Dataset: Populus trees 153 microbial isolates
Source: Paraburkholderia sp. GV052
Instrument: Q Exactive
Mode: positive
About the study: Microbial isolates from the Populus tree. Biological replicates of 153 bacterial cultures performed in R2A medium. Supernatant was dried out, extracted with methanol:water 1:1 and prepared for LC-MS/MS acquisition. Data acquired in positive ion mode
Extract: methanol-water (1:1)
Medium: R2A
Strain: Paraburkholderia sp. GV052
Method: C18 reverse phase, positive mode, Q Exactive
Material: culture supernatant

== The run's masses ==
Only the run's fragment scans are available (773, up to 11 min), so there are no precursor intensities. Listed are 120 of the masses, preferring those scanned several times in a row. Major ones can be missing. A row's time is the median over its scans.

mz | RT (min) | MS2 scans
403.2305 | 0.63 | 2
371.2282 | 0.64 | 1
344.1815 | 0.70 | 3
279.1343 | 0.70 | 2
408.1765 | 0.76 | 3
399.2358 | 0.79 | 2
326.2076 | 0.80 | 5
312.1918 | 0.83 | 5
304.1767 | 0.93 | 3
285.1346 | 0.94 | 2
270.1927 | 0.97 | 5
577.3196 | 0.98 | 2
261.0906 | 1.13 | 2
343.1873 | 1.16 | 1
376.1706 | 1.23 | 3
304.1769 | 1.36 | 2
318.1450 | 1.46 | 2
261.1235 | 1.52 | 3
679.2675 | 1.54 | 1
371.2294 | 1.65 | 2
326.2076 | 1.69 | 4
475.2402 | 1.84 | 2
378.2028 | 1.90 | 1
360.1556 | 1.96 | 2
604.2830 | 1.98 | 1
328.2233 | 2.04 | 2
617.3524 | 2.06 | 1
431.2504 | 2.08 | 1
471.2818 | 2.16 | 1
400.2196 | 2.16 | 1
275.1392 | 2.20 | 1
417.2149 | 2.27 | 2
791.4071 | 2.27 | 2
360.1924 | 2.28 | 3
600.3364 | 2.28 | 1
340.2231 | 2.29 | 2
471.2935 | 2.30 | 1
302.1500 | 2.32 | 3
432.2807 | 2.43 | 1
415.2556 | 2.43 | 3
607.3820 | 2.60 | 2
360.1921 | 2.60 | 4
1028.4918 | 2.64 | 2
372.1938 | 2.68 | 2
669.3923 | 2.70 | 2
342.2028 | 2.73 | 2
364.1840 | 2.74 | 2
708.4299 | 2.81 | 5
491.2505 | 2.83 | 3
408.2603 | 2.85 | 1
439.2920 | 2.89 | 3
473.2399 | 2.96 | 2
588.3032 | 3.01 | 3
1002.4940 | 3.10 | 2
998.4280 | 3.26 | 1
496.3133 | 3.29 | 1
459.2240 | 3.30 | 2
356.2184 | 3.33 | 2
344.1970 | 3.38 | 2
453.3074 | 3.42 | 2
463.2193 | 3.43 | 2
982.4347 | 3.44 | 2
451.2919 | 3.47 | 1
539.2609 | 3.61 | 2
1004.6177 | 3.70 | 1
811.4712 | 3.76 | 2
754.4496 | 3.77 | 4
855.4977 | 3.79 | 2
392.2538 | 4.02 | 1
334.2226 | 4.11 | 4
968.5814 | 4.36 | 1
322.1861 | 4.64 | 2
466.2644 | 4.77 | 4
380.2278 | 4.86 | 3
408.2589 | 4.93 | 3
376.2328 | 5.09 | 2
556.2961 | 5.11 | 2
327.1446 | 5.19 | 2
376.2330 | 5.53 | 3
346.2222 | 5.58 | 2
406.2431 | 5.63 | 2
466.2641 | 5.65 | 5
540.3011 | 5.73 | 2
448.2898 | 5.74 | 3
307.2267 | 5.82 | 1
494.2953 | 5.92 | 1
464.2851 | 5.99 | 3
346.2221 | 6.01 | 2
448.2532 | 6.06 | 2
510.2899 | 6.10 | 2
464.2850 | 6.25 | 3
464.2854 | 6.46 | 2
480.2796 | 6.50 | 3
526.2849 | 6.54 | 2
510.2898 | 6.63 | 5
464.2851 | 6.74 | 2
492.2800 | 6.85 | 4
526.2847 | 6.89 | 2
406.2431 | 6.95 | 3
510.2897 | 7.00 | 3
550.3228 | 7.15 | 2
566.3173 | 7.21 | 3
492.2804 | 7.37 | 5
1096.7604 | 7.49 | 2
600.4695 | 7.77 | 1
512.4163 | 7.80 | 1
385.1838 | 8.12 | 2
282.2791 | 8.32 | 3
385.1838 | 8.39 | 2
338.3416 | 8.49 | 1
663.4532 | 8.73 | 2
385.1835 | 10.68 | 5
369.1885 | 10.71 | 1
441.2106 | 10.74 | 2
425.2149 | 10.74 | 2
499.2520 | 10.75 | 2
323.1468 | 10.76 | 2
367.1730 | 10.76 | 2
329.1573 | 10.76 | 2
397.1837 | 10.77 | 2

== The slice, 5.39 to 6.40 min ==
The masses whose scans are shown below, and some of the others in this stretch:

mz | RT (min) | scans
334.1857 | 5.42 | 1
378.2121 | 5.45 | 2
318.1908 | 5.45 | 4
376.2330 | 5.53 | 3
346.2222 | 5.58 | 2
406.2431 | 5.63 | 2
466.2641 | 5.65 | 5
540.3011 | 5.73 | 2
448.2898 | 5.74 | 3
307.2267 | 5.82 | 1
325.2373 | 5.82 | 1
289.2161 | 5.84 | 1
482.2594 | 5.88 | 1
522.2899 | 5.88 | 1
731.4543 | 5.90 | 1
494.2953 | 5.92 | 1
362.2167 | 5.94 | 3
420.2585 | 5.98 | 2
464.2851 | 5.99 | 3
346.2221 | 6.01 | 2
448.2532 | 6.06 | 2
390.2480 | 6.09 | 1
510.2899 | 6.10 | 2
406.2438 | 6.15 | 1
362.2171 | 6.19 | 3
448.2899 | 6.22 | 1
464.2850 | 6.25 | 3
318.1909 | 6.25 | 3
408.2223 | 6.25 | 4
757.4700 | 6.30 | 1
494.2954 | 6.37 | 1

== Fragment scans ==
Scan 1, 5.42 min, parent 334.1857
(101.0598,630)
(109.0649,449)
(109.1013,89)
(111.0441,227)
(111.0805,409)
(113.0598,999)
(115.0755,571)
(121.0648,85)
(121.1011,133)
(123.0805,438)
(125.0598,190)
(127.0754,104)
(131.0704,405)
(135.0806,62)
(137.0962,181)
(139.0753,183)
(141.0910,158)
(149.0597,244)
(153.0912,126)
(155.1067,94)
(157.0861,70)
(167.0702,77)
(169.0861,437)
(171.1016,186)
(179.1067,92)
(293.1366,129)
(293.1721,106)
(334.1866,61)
C15H28NO7+; most likely C15H24O7 as [M+NH4]+. No structure assigned. Confidence 0.88.
Annotated peaks:
334.1866 C15H28NO7+ (precursor)
179.1067 C11H15O2+
171.1016 C9H15O3+
169.0861 C9H13O3+
167.0702 C9H11O3+
157.0861 C8H13O3+
155.1067 C9H15O2+
153.0912 C9H13O2+
149.0597 C9H9O2+
141.0910 C8H13O2+
139.0753 C8H11O2+
137.0962 C9H13O+
135.0806 C9H11O+
131.0704 C6H11O3+
127.0754 C7H11O2+
125.0598 C7H9O2+
123.0805 C8H11O+
121.1011 C9H13+
121.0648 C8H9O+
115.0755 C6H11O2+
113.0598 C6H9O2+
111.0805 C7H11O+
111.0441 C6H7O2+
109.1013 C8H13+
109.0649 C7H9O+
101.0598 C5H9O2+

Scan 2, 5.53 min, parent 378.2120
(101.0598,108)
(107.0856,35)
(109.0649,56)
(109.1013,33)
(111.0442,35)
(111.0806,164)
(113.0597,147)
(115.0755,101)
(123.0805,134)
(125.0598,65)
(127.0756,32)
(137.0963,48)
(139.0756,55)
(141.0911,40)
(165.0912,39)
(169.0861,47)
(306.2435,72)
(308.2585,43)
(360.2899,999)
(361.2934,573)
Fragments with one fitting formula: 125.0598 C7H9O2+, 123.0805 C8H11O+, 115.0755 C6H11O2+, 113.0597 C6H9O2+, 111.0806 C7H11O+, 109.0649 C7H9O+, 101.0598 C5H9O2+.

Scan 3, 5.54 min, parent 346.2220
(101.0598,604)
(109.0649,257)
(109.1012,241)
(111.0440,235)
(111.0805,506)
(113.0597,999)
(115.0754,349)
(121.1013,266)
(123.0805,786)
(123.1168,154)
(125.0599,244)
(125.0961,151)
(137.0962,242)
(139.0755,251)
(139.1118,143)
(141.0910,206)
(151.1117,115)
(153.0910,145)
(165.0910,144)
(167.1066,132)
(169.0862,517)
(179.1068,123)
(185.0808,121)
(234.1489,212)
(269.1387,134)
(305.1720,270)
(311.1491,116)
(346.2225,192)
Ion formula probably C17H32NO6+. The call may need more than this one scan. Confidence 0.68.
Annotated peaks:
346.2225 C17H32NO6+ (precursor)
269.1387 C14H21O5+
234.1489 C14H20NO2+
185.0808 C9H13O4+
179.1068 C11H15O2+
169.0862 C9H13O3+
167.1066 C10H15O2+
165.0910 C10H13O2+
153.0910 C9H13O2+
151.1117 C10H15O+
141.0910 C8H13O2+
139.1118 C9H15O+
139.0755 C8H11O2+
137.0962 C9H13O+
125.0961 C8H13O+
125.0599 C7H9O2+
123.1168 C9H15+
123.0805 C8H11O+
121.1013 C9H13+
115.0754 C6H11O2+
113.0597 C6H9O2+
111.0805 C7H11O+
111.0440 C6H7O2+
109.1012 C8H13+
109.0649 C7H9O+
101.0598 C5H9O2+

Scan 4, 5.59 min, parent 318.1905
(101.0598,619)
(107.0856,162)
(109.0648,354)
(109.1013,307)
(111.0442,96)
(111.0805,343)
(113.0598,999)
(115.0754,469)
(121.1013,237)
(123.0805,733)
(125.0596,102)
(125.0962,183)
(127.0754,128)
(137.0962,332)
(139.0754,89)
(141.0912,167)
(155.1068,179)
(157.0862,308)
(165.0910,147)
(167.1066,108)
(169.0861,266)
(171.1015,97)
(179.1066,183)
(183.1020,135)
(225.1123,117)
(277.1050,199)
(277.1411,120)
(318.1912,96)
C15H28NO6+; most likely C15H24O6 as [M+NH4]+. No structure assigned. Confidence 0.88.
Annotated peaks:
318.1912 C15H28NO6+ (precursor)
225.1123 C12H17O4+
183.1020 C10H15O3+
171.1015 C9H15O3+
169.0861 C9H13O3+
167.1066 C10H15O2+
165.0910 C10H13O2+
157.0862 C8H13O3+
155.1068 C9H15O2+
141.0912 C8H13O2+
139.0754 C8H11O2+
137.0962 C9H13O+
127.0754 C7H11O2+
125.0962 C8H13O+
125.0596 C7H9O2+
123.0805 C8H11O+
121.1013 C9H13+
115.0754 C6H11O2+
113.0598 C6H9O2+
111.0805 C7H11O+
111.0442 C6H7O2+
109.1013 C8H13+
109.0648 C7H9O+
107.0856 C8H11+
101.0598 C5H9O2+

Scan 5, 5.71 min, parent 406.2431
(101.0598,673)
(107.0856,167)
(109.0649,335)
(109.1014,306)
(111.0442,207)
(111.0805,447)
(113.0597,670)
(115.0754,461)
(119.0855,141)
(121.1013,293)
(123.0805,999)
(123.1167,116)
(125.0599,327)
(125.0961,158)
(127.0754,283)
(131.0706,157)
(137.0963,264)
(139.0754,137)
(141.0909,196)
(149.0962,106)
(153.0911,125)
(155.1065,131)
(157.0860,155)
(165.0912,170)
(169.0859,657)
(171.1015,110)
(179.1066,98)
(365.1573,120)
C19H36NO8+; most likely C19H32O8 as [M+NH4]+. No structure assigned. Confidence 0.89.
Annotated peaks:
179.1066 C11H15O2+
171.1015 C9H15O3+
169.0859 C9H13O3+
165.0912 C10H13O2+
157.0860 C8H13O3+
155.1065 C9H15O2+
153.0911 C9H13O2+
149.0962 C10H13O+
141.0909 C8H13O2+
139.0754 C8H11O2+
137.0963 C9H13O+
131.0706 C6H11O3+
127.0754 C7H11O2+
125.0961 C8H13O+
125.0599 C7H9O2+
123.1167 C9H15+
123.0805 C8H11O+
121.1013 C9H13+
119.0855 C9H11+
115.0754 C6H11O2+
113.0597 C6H9O2+
111.0805 C7H11O+
111.0442 C6H7O2+
109.1014 C8H13+
109.0649 C7H9O+
107.0856 C8H11+
101.0598 C5H9O2+

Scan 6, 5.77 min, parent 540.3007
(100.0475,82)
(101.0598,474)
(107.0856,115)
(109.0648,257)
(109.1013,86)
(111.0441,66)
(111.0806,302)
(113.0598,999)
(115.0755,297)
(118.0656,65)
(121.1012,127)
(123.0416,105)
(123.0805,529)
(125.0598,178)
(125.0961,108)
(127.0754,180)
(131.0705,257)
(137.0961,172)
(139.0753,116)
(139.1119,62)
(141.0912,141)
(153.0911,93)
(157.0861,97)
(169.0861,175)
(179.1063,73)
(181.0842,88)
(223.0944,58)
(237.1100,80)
C24H46NO12+; most likely C24H42O12 as [M+NH4]+. No structure assigned. Confidence 0.88.
Annotated peaks:
179.1063 C11H15O2+
169.0861 C9H13O3+
157.0861 C8H13O3+
153.0911 C9H13O2+
141.0912 C8H13O2+
139.1119 C9H15O+
139.0753 C8H11O2+
137.0961 C9H13O+
131.0705 C6H11O3+
127.0754 C7H11O2+
125.0961 C8H13O+
125.0598 C7H9O2+
123.0805 C8H11O+
121.1012 C9H13+
115.0755 C6H11O2+
113.0598 C6H9O2+
111.0806 C7H11O+
111.0441 C6H7O2+
109.1013 C8H13+
109.0648 C7H9O+
107.0856 C8H11+
101.0598 C5H9O2+

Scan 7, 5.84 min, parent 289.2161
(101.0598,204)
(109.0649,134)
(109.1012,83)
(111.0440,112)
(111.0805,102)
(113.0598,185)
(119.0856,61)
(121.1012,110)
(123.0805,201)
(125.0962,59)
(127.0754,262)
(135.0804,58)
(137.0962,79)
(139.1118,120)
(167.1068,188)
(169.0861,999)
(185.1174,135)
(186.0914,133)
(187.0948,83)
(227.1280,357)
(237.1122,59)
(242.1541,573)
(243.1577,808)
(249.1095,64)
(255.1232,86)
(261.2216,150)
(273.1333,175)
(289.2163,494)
The ion is C19H29O2+. Another ion of the same compound would help confirm this. Some main peaks are unassigned, so the spectrum may be mixed.

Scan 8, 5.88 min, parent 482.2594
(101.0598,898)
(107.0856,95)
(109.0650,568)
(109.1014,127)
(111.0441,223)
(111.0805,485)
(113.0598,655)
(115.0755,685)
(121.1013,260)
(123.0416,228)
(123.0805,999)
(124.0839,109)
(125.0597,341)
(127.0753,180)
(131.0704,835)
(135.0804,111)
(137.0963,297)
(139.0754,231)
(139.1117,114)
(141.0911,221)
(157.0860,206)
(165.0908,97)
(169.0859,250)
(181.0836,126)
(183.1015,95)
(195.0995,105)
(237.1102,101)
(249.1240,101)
Formula candidates: C21H40NO11+, score 0.84. The first would be C21H36O11 as [M+NH4]+. Assuming C21H40NO11+: assigned ions: 183.1015 C10H15O3+, 169.0859 C9H13O3+, 165.0908 C10H13O2+, 157.0860 C8H13O3+, 141.0911 C8H13O2+, 139.1117 C9H15O+, 139.0754 C8H11O2+, 137.0963 C9H13O+, 135.0804 C9H11O+, 131.0704 C6H11O3+, 127.0753 C7H11O2+, 125.0597 C7H9O2+, 123.0805 C8H11O+, 121.1013 C9H13+, 115.0755 C6H11O2+, 113.0598 C6H9O2+, 111.0805 C7H11O+, 111.0441 C6H7O2+, 109.1014 C8H13+, 109.0650 C7H9O+, 107.0856 C8H11+, 101.0598 C5H9O2+.

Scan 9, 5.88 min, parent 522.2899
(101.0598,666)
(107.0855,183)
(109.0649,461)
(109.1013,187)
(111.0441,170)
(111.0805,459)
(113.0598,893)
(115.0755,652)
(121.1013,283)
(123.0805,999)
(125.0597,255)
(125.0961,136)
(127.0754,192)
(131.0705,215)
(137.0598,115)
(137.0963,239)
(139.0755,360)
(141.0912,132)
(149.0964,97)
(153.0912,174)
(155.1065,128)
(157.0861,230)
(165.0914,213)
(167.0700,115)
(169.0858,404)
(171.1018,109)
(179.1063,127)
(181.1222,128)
C24H44NO11+; most likely C24H40O11 as [M+NH4]+. No structure assigned. Confidence 0.79.
Annotated peaks:
181.1222 C11H17O2+
179.1063 C11H15O2+
171.1018 C9H15O3+
169.0858 C9H13O3+
167.0700 C9H11O3+
165.0914 C10H13O2+
157.0861 C8H13O3+
155.1065 C9H15O2+
153.0912 C9H13O2+
149.0964 C10H13O+
141.0912 C8H13O2+
139.0755 C8H11O2+
137.0963 C9H13O+
137.0598 C8H9O2+
131.0705 C6H11O3+
127.0754 C7H11O2+
125.0961 C8H13O+
125.0597 C7H9O2+
123.0805 C8H11O+
121.1013 C9H13+
115.0755 C6H11O2+
113.0598 C6H9O2+
111.0805 C7H11O+
111.0441 C6H7O2+
109.1013 C8H13+
109.0649 C7H9O+
107.0855 C8H11+
101.0598 C5H9O2+

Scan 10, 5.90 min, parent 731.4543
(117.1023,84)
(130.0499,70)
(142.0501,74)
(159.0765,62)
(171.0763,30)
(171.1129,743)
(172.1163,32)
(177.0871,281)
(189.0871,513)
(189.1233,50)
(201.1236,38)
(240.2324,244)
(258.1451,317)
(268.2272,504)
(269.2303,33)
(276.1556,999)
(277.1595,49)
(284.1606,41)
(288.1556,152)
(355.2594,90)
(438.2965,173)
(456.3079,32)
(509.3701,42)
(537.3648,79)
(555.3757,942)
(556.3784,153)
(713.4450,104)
Losses from the precursor: H2O to 713.4450. Fragments with one fitting formula: 171.1129 C8H15N2O2+, 159.0765 C6H11N2O3+, 142.0501 C6H8NO3+, 130.0499 C5H8NO3+, 117.1023 C5H13N2O+. Formula candidates: C34H63N6O11+, score 0.11.

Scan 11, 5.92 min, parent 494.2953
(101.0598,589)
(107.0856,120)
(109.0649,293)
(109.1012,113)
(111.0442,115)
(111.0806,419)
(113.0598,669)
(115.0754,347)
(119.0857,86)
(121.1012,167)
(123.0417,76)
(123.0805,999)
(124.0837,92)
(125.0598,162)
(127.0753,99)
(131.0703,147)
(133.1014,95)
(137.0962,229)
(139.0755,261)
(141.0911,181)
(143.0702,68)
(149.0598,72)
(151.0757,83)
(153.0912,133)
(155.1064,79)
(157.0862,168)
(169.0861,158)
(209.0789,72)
C23H44NO10+; most likely C23H40O10 as [M+NH4]+. No structure assigned. Confidence 0.86.
Annotated peaks:
169.0861 C9H13O3+
157.0862 C8H13O3+
155.1064 C9H15O2+
153.0912 C9H13O2+
151.0757 C9H11O2+
149.0598 C9H9O2+
143.0702 C7H11O3+
141.0911 C8H13O2+
139.0755 C8H11O2+
137.0962 C9H13O+
133.1014 C10H13+
131.0703 C6H11O3+
127.0753 C7H11O2+
125.0598 C7H9O2+
123.0805 C8H11O+
121.1012 C9H13+
119.0857 C9H11+
115.0754 C6H11O2+
113.0598 C6H9O2+
111.0806 C7H11O+
111.0442 C6H7O2+
109.1012 C8H13+
109.0649 C7H9O+
107.0856 C8H11+
101.0598 C5H9O2+

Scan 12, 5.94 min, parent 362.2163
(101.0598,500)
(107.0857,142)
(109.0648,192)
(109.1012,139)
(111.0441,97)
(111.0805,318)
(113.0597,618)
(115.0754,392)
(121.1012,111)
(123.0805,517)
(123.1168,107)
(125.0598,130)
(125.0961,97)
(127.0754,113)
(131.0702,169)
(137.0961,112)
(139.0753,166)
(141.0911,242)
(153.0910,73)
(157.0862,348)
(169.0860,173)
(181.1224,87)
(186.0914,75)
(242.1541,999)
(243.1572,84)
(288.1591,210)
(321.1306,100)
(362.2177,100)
Ion formula probably C17H32NO7+. Confidence 0.76.
Annotated peaks:
362.2177 C17H32NO7+ (precursor)
242.1541 C16H20NO+
186.0914 C12H12NO+
181.1224 C11H17O2+
169.0860 C9H13O3+
157.0862 C8H13O3+
153.0910 C9H13O2+
141.0911 C8H13O2+
139.0753 C8H11O2+
137.0961 C9H13O+
131.0702 C6H11O3+
127.0754 C7H11O2+
125.0961 C8H13O+
125.0598 C7H9O2+
123.1168 C9H15+
123.0805 C8H11O+
121.1012 C9H13+
115.0754 C6H11O2+
113.0597 C6H9O2+
111.0805 C7H11O+
111.0441 C6H7O2+
109.1012 C8H13+
109.0648 C7H9O+
107.0857 C8H11+
101.0598 C5H9O2+

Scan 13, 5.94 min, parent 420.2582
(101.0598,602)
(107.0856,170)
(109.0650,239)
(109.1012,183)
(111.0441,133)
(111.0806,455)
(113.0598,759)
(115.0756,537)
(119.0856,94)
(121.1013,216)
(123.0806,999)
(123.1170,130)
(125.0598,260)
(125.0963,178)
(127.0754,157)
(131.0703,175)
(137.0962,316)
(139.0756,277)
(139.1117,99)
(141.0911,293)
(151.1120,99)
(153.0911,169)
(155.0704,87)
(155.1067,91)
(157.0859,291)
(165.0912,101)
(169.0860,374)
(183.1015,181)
C20H38NO8+; most likely C20H34O8 as [M+NH4]+. No structure assigned. Confidence 0.88.
Annotated peaks:
183.1015 C10H15O3+
169.0860 C9H13O3+
165.0912 C10H13O2+
157.0859 C8H13O3+
155.1067 C9H15O2+
155.0704 C8H11O3+
153.0911 C9H13O2+
151.1120 C10H15O+
141.0911 C8H13O2+
139.1117 C9H15O+
139.0756 C8H11O2+
137.0962 C9H13O+
131.0703 C6H11O3+
127.0754 C7H11O2+
125.0963 C8H13O+
125.0598 C7H9O2+
123.1170 C9H15+
123.0806 C8H11O+
121.1013 C9H13+
119.0856 C9H11+
115.0756 C6H11O2+
113.0598 C6H9O2+
111.0806 C7H11O+
111.0441 C6H7O2+
109.1012 C8H13+
109.0650 C7H9O+
107.0856 C8H11+
101.0598 C5H9O2+

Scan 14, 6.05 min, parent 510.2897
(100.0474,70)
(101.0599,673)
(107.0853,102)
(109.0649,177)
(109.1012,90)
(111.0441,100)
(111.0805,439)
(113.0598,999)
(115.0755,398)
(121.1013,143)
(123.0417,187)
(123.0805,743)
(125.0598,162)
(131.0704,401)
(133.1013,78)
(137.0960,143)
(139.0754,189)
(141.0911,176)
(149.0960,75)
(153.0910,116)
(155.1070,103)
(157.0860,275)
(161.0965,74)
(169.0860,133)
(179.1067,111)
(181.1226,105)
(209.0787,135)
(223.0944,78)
Fragments with one fitting formula: 157.0860 C8H13O3+, 155.1070 C9H15O2+, 149.0960 C10H13O+, 141.0911 C8H13O2+, 137.0960 C9H13O+, 133.1013 C10H13+, 131.0704 C6H11O3+, 125.0598 C7H9O2+, 123.0805 C8H11O+, 121.1013 C9H13+, 115.0755 C6H11O2+, 113.0598 C6H9O2+, 111.0805 C7H11O+, 111.0441 C6H7O2+, 109.1012 C8H13+, 109.0649 C7H9O+, 107.0853 C8H11+, 101.0599 C5H9O2+. Formula candidates: C27H44NO6S+, score 0.34.

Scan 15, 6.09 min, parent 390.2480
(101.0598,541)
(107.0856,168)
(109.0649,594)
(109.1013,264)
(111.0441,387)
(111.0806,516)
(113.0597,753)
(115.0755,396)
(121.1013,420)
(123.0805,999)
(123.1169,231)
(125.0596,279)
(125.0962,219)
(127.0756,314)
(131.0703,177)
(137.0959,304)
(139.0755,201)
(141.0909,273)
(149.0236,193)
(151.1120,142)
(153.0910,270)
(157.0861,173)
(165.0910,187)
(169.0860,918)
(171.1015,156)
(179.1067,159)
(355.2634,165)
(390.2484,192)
C19H36NO7+; most likely C19H32O7 as [M+NH4]+. No structure assigned. Confidence 0.80.
Annotated peaks:
390.2484 C19H36NO7+ (precursor)
179.1067 C11H15O2+
171.1015 C9H15O3+
169.0860 C9H13O3+
165.0910 C10H13O2+
157.0861 C8H13O3+
153.0910 C9H13O2+
151.1120 C10H15O+
149.0236 C8H5O3+
141.0909 C8H13O2+
139.0755 C8H11O2+
137.0959 C9H13O+
131.0703 C6H11O3+
127.0756 C7H11O2+
125.0962 C8H13O+
125.0596 C7H9O2+
123.1169 C9H15+
123.0805 C8H11O+
121.1013 C9H13+
115.0755 C6H11O2+
113.0597 C6H9O2+
111.0806 C7H11O+
111.0441 C6H7O2+
109.1013 C8H13+
109.0649 C7H9O+
107.0856 C8H11+
101.0598 C5H9O2+

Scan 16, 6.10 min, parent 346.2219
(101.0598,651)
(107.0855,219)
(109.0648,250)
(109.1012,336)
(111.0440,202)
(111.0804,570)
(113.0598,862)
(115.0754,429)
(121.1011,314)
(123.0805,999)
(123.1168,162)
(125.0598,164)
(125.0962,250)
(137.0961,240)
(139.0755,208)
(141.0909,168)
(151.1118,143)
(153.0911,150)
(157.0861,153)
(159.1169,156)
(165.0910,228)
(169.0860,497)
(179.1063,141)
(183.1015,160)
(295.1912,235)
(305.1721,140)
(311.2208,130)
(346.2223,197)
Ion formula probably C17H32NO6+. The call may need more than this one scan. Confidence 0.67.
Annotated peaks:
346.2223 C17H32NO6+ (precursor)
183.1015 C10H15O3+
179.1063 C11H15O2+
169.0860 C9H13O3+
165.0910 C10H13O2+
159.1169 C12H15+
157.0861 C8H13O3+
153.0911 C9H13O2+
151.1118 C10H15O+
141.0909 C8H13O2+
139.0755 C8H11O2+
137.0961 C9H13O+
125.0962 C8H13O+
125.0598 C7H9O2+
123.1168 C9H15+
123.0805 C8H11O+
121.1011 C9H13+
115.0754 C6H11O2+
113.0598 C6H9O2+
111.0804 C7H11O+
111.0440 C6H7O2+
109.1012 C8H13+
109.0648 C7H9O+
107.0855 C8H11+
101.0598 C5H9O2+

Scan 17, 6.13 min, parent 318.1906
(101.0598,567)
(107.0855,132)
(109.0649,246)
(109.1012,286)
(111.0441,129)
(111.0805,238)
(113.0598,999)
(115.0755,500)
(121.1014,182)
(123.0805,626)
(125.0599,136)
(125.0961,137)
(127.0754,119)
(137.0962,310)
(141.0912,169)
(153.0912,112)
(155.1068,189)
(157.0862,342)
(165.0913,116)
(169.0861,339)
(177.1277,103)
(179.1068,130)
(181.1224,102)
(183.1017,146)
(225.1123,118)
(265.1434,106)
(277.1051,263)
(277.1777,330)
C15H28NO6+; most likely C15H24O6 as [M+NH4]+. No structure assigned. Confidence 0.88.
Annotated peaks:
265.1434 C15H21O4+
225.1123 C12H17O4+
183.1017 C10H15O3+
181.1224 C11H17O2+
177.1277 C12H17O+
169.0861 C9H13O3+
165.0913 C10H13O2+
157.0862 C8H13O3+
155.1068 C9H15O2+
153.0912 C9H13O2+
141.0912 C8H13O2+
137.0962 C9H13O+
127.0754 C7H11O2+
125.0961 C8H13O+
125.0599 C7H9O2+
123.0805 C8H11O+
121.1014 C9H13+
115.0755 C6H11O2+
113.0598 C6H9O2+
111.0805 C7H11O+
111.0441 C6H7O2+
109.1012 C8H13+
109.0649 C7H9O+
107.0855 C8H11+
101.0598 C5H9O2+

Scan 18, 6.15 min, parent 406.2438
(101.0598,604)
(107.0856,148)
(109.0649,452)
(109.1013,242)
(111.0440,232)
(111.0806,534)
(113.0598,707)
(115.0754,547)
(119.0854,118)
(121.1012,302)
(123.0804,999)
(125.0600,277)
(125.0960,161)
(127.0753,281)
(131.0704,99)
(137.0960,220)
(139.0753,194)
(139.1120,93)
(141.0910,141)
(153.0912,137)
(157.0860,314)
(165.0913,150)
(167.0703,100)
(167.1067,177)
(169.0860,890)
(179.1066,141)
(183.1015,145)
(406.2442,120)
C19H36NO8+; most likely C19H32O8 as [M+NH4]+. No structure assigned. Confidence 0.89.
Annotated peaks:
406.2442 C19H36NO8+ (precursor)
183.1015 C10H15O3+
179.1066 C11H15O2+
169.0860 C9H13O3+
167.1067 C10H15O2+
167.0703 C9H11O3+
165.0913 C10H13O2+
157.0860 C8H13O3+
153.0912 C9H13O2+
141.0910 C8H13O2+
139.1120 C9H15O+
139.0753 C8H11O2+
137.0960 C9H13O+
131.0704 C6H11O3+
127.0753 C7H11O2+
125.0960 C8H13O+
125.0600 C7H9O2+
123.0804 C8H11O+
121.1012 C9H13+
119.0854 C9H11+
115.0754 C6H11O2+
113.0598 C6H9O2+
111.0806 C7H11O+
111.0440 C6H7O2+
109.1013 C8H13+
109.0649 C7H9O+
107.0856 C8H11+
101.0598 C5H9O2+

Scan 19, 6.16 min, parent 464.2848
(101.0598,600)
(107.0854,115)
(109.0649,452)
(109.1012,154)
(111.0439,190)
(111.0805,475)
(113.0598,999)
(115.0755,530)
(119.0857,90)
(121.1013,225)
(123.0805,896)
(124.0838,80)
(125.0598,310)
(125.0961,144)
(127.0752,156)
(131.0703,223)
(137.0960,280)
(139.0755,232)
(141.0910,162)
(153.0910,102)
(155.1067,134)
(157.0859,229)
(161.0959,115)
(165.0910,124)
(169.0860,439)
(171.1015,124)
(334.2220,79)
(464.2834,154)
C22H42NO9+; most likely C22H38O9 as [M+NH4]+. No structure assigned. Confidence 0.90.
Annotated peaks:
464.2834 C22H42NO9+ (precursor)
334.2220 C16H32NO6+
171.1015 C9H15O3+
169.0860 C9H13O3+
165.0910 C10H13O2+
161.0959 C11H13O+
157.0859 C8H13O3+
155.1067 C9H15O2+
153.0910 C9H13O2+
141.0910 C8H13O2+
139.0755 C8H11O2+
137.0960 C9H13O+
131.0703 C6H11O3+
127.0752 C7H11O2+
125.0961 C8H13O+
125.0598 C7H9O2+
123.0805 C8H11O+
121.1013 C9H13+
119.0857 C9H11+
115.0755 C6H11O2+
113.0598 C6H9O2+
111.0805 C7H11O+
111.0439 C6H7O2+
109.1012 C8H13+
109.0649 C7H9O+
107.0854 C8H11+
101.0598 C5H9O2+

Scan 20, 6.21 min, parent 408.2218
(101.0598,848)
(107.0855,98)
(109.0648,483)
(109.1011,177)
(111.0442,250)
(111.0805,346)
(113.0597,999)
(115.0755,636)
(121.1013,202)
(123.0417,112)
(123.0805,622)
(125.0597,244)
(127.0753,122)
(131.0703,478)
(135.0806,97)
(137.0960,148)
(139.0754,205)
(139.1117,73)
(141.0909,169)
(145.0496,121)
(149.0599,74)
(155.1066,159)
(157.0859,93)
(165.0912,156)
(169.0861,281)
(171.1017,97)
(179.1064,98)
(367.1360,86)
C18H34NO9+; most likely C18H30O9 as [M+NH4]+. No structure assigned. Confidence 0.76.
Annotated peaks:
179.1064 C11H15O2+
171.1017 C9H15O3+
169.0861 C9H13O3+
165.0912 C10H13O2+
157.0859 C8H13O3+
155.1066 C9H15O2+
149.0599 C9H9O2+
145.0496 C6H9O4+
141.0909 C8H13O2+
139.1117 C9H15O+
139.0754 C8H11O2+
137.0960 C9H13O+
135.0806 C9H11O+
131.0703 C6H11O3+
127.0753 C7H11O2+
125.0597 C7H9O2+
123.0805 C8H11O+
121.1013 C9H13+
115.0755 C6H11O2+
113.0597 C6H9O2+
111.0805 C7H11O+
111.0442 C6H7O2+
109.1011 C8H13+
109.0648 C7H9O+
107.0855 C8H11+
101.0598 C5H9O2+

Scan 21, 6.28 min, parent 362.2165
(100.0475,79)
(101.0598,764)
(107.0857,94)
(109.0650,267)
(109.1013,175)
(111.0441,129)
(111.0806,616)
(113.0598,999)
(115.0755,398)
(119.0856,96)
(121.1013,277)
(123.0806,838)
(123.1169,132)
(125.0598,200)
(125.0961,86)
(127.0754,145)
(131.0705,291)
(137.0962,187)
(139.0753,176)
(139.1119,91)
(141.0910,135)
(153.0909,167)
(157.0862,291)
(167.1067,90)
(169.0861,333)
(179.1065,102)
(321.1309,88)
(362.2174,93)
C17H32NO7+; most likely C17H28O7 as [M+NH4]+. No structure assigned. Confidence 0.76.
Annotated peaks:
362.2174 C17H32NO7+ (precursor)
179.1065 C11H15O2+
169.0861 C9H13O3+
167.1067 C10H15O2+
157.0862 C8H13O3+
153.0909 C9H13O2+
141.0910 C8H13O2+
139.1119 C9H15O+
139.0753 C8H11O2+
137.0962 C9H13O+
131.0705 C6H11O3+
127.0754 C7H11O2+
125.0961 C8H13O+
125.0598 C7H9O2+
123.1169 C9H15+
123.0806 C8H11O+
121.1013 C9H13+
119.0856 C9H11+
115.0755 C6H11O2+
113.0598 C6H9O2+
111.0806 C7H11O+
111.0441 C6H7O2+
109.1013 C8H13+
109.0650 C7H9O+
107.0857 C8H11+
101.0598 C5H9O2+

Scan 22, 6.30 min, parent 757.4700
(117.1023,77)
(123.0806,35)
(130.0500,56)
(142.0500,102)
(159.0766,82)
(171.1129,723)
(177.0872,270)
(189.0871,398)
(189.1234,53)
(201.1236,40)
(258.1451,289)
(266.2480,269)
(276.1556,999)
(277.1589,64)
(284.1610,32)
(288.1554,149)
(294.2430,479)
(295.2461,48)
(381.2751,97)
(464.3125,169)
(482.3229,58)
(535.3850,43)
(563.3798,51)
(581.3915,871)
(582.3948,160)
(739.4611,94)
Fragments with one fitting formula: 171.1129 C8H15N2O2+, 159.0766 C6H11N2O3+, 142.0500 C6H8NO3+, 130.0500 C5H8NO3+, 117.1023 C5H13N2O+. Formula candidates: C36H65N6O11+, score 0.10.

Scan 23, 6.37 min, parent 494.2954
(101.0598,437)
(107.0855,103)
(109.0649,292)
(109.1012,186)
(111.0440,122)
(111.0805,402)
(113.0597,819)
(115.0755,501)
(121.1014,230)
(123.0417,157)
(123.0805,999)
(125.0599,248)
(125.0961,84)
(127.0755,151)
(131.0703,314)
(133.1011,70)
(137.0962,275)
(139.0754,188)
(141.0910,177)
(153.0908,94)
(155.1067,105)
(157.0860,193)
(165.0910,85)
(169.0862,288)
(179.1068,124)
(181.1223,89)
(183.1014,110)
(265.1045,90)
C23H44NO10+; most likely C23H40O10 as [M+NH4]+. No structure assigned. Confidence 0.86.
Annotated peaks:
183.1014 C10H15O3+
181.1223 C11H17O2+
179.1068 C11H15O2+
169.0862 C9H13O3+
165.0910 C10H13O2+
157.0860 C8H13O3+
155.1067 C9H15O2+
153.0908 C9H13O2+
141.0910 C8H13O2+
139.0754 C8H11O2+
137.0962 C9H13O+
133.1011 C10H13+
131.0703 C6H11O3+
127.0755 C7H11O2+
125.0961 C8H13O+
125.0599 C7H9O2+
123.0805 C8H11O+
121.1014 C9H13+
115.0755 C6H11O2+
113.0597 C6H9O2+
111.0805 C7H11O+
111.0440 C6H7O2+
109.1012 C8H13+
109.0649 C7H9O+
107.0855 C8H11+
101.0598 C5H9O2+

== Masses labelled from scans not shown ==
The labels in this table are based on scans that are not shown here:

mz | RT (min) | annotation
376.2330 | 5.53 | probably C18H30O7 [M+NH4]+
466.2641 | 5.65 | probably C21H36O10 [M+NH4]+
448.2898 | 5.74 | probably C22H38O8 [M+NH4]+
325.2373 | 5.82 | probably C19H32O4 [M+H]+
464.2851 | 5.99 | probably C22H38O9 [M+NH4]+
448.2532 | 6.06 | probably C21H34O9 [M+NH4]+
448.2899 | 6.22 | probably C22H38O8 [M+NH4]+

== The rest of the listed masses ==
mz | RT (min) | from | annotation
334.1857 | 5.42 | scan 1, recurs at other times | probably C15H24O7 [M+NH4]+ (perhaps background, or a peak's tail)
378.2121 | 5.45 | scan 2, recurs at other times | no label (perhaps background, or a peak's tail)
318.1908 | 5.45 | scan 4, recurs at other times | probably C15H24O6 [M+NH4]+ (perhaps background, or a peak's tail)
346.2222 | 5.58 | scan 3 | tentatively C17H32NO6+
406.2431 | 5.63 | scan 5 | probably C19H32O8 [M+NH4]+
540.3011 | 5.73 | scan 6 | probably C24H42O12 [M+NH4]+
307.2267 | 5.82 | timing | probably [M+H-H2O]+ of the molecule that gives 325.2373 (C19H32O4)
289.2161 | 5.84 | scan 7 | probably C19H29O2+ (the spectrum may be mixed)
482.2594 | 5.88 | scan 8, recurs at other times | no label (perhaps background, or a peak's tail)
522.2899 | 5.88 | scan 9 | probably C24H40O11 [M+NH4]+
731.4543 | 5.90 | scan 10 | no label
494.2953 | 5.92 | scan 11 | probably C23H40O10 [M+NH4]+
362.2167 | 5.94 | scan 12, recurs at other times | tentatively C17H32NO7+ (perhaps background, or a peak's tail)
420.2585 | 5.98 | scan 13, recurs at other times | probably C20H34O8 [M+NH4]+ (perhaps background, or a peak's tail)
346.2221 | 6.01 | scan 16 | tentatively C17H32NO6+
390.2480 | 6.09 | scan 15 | probably C19H32O7 [M+NH4]+
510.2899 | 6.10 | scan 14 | no label
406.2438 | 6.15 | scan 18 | probably C19H32O8 [M+NH4]+
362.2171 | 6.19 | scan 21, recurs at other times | probably C17H28O7 [M+NH4]+ (perhaps background, or a peak's tail)
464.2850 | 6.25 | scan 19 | probably C22H38O9 [M+NH4]+
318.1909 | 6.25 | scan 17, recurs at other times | probably C15H24O6 [M+NH4]+ (perhaps background, or a peak's tail)
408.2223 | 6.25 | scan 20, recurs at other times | probably C18H30O9 [M+NH4]+ (perhaps background, or a peak's tail)
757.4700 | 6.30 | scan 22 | no label
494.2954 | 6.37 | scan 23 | probably C23H40O10 [M+NH4]+

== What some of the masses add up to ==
- At 5.82 min, 2 masses probably come from one molecule, C19H32O4: 325.2373 [M+H]+ and 307.2267 [M+H-H2O]+.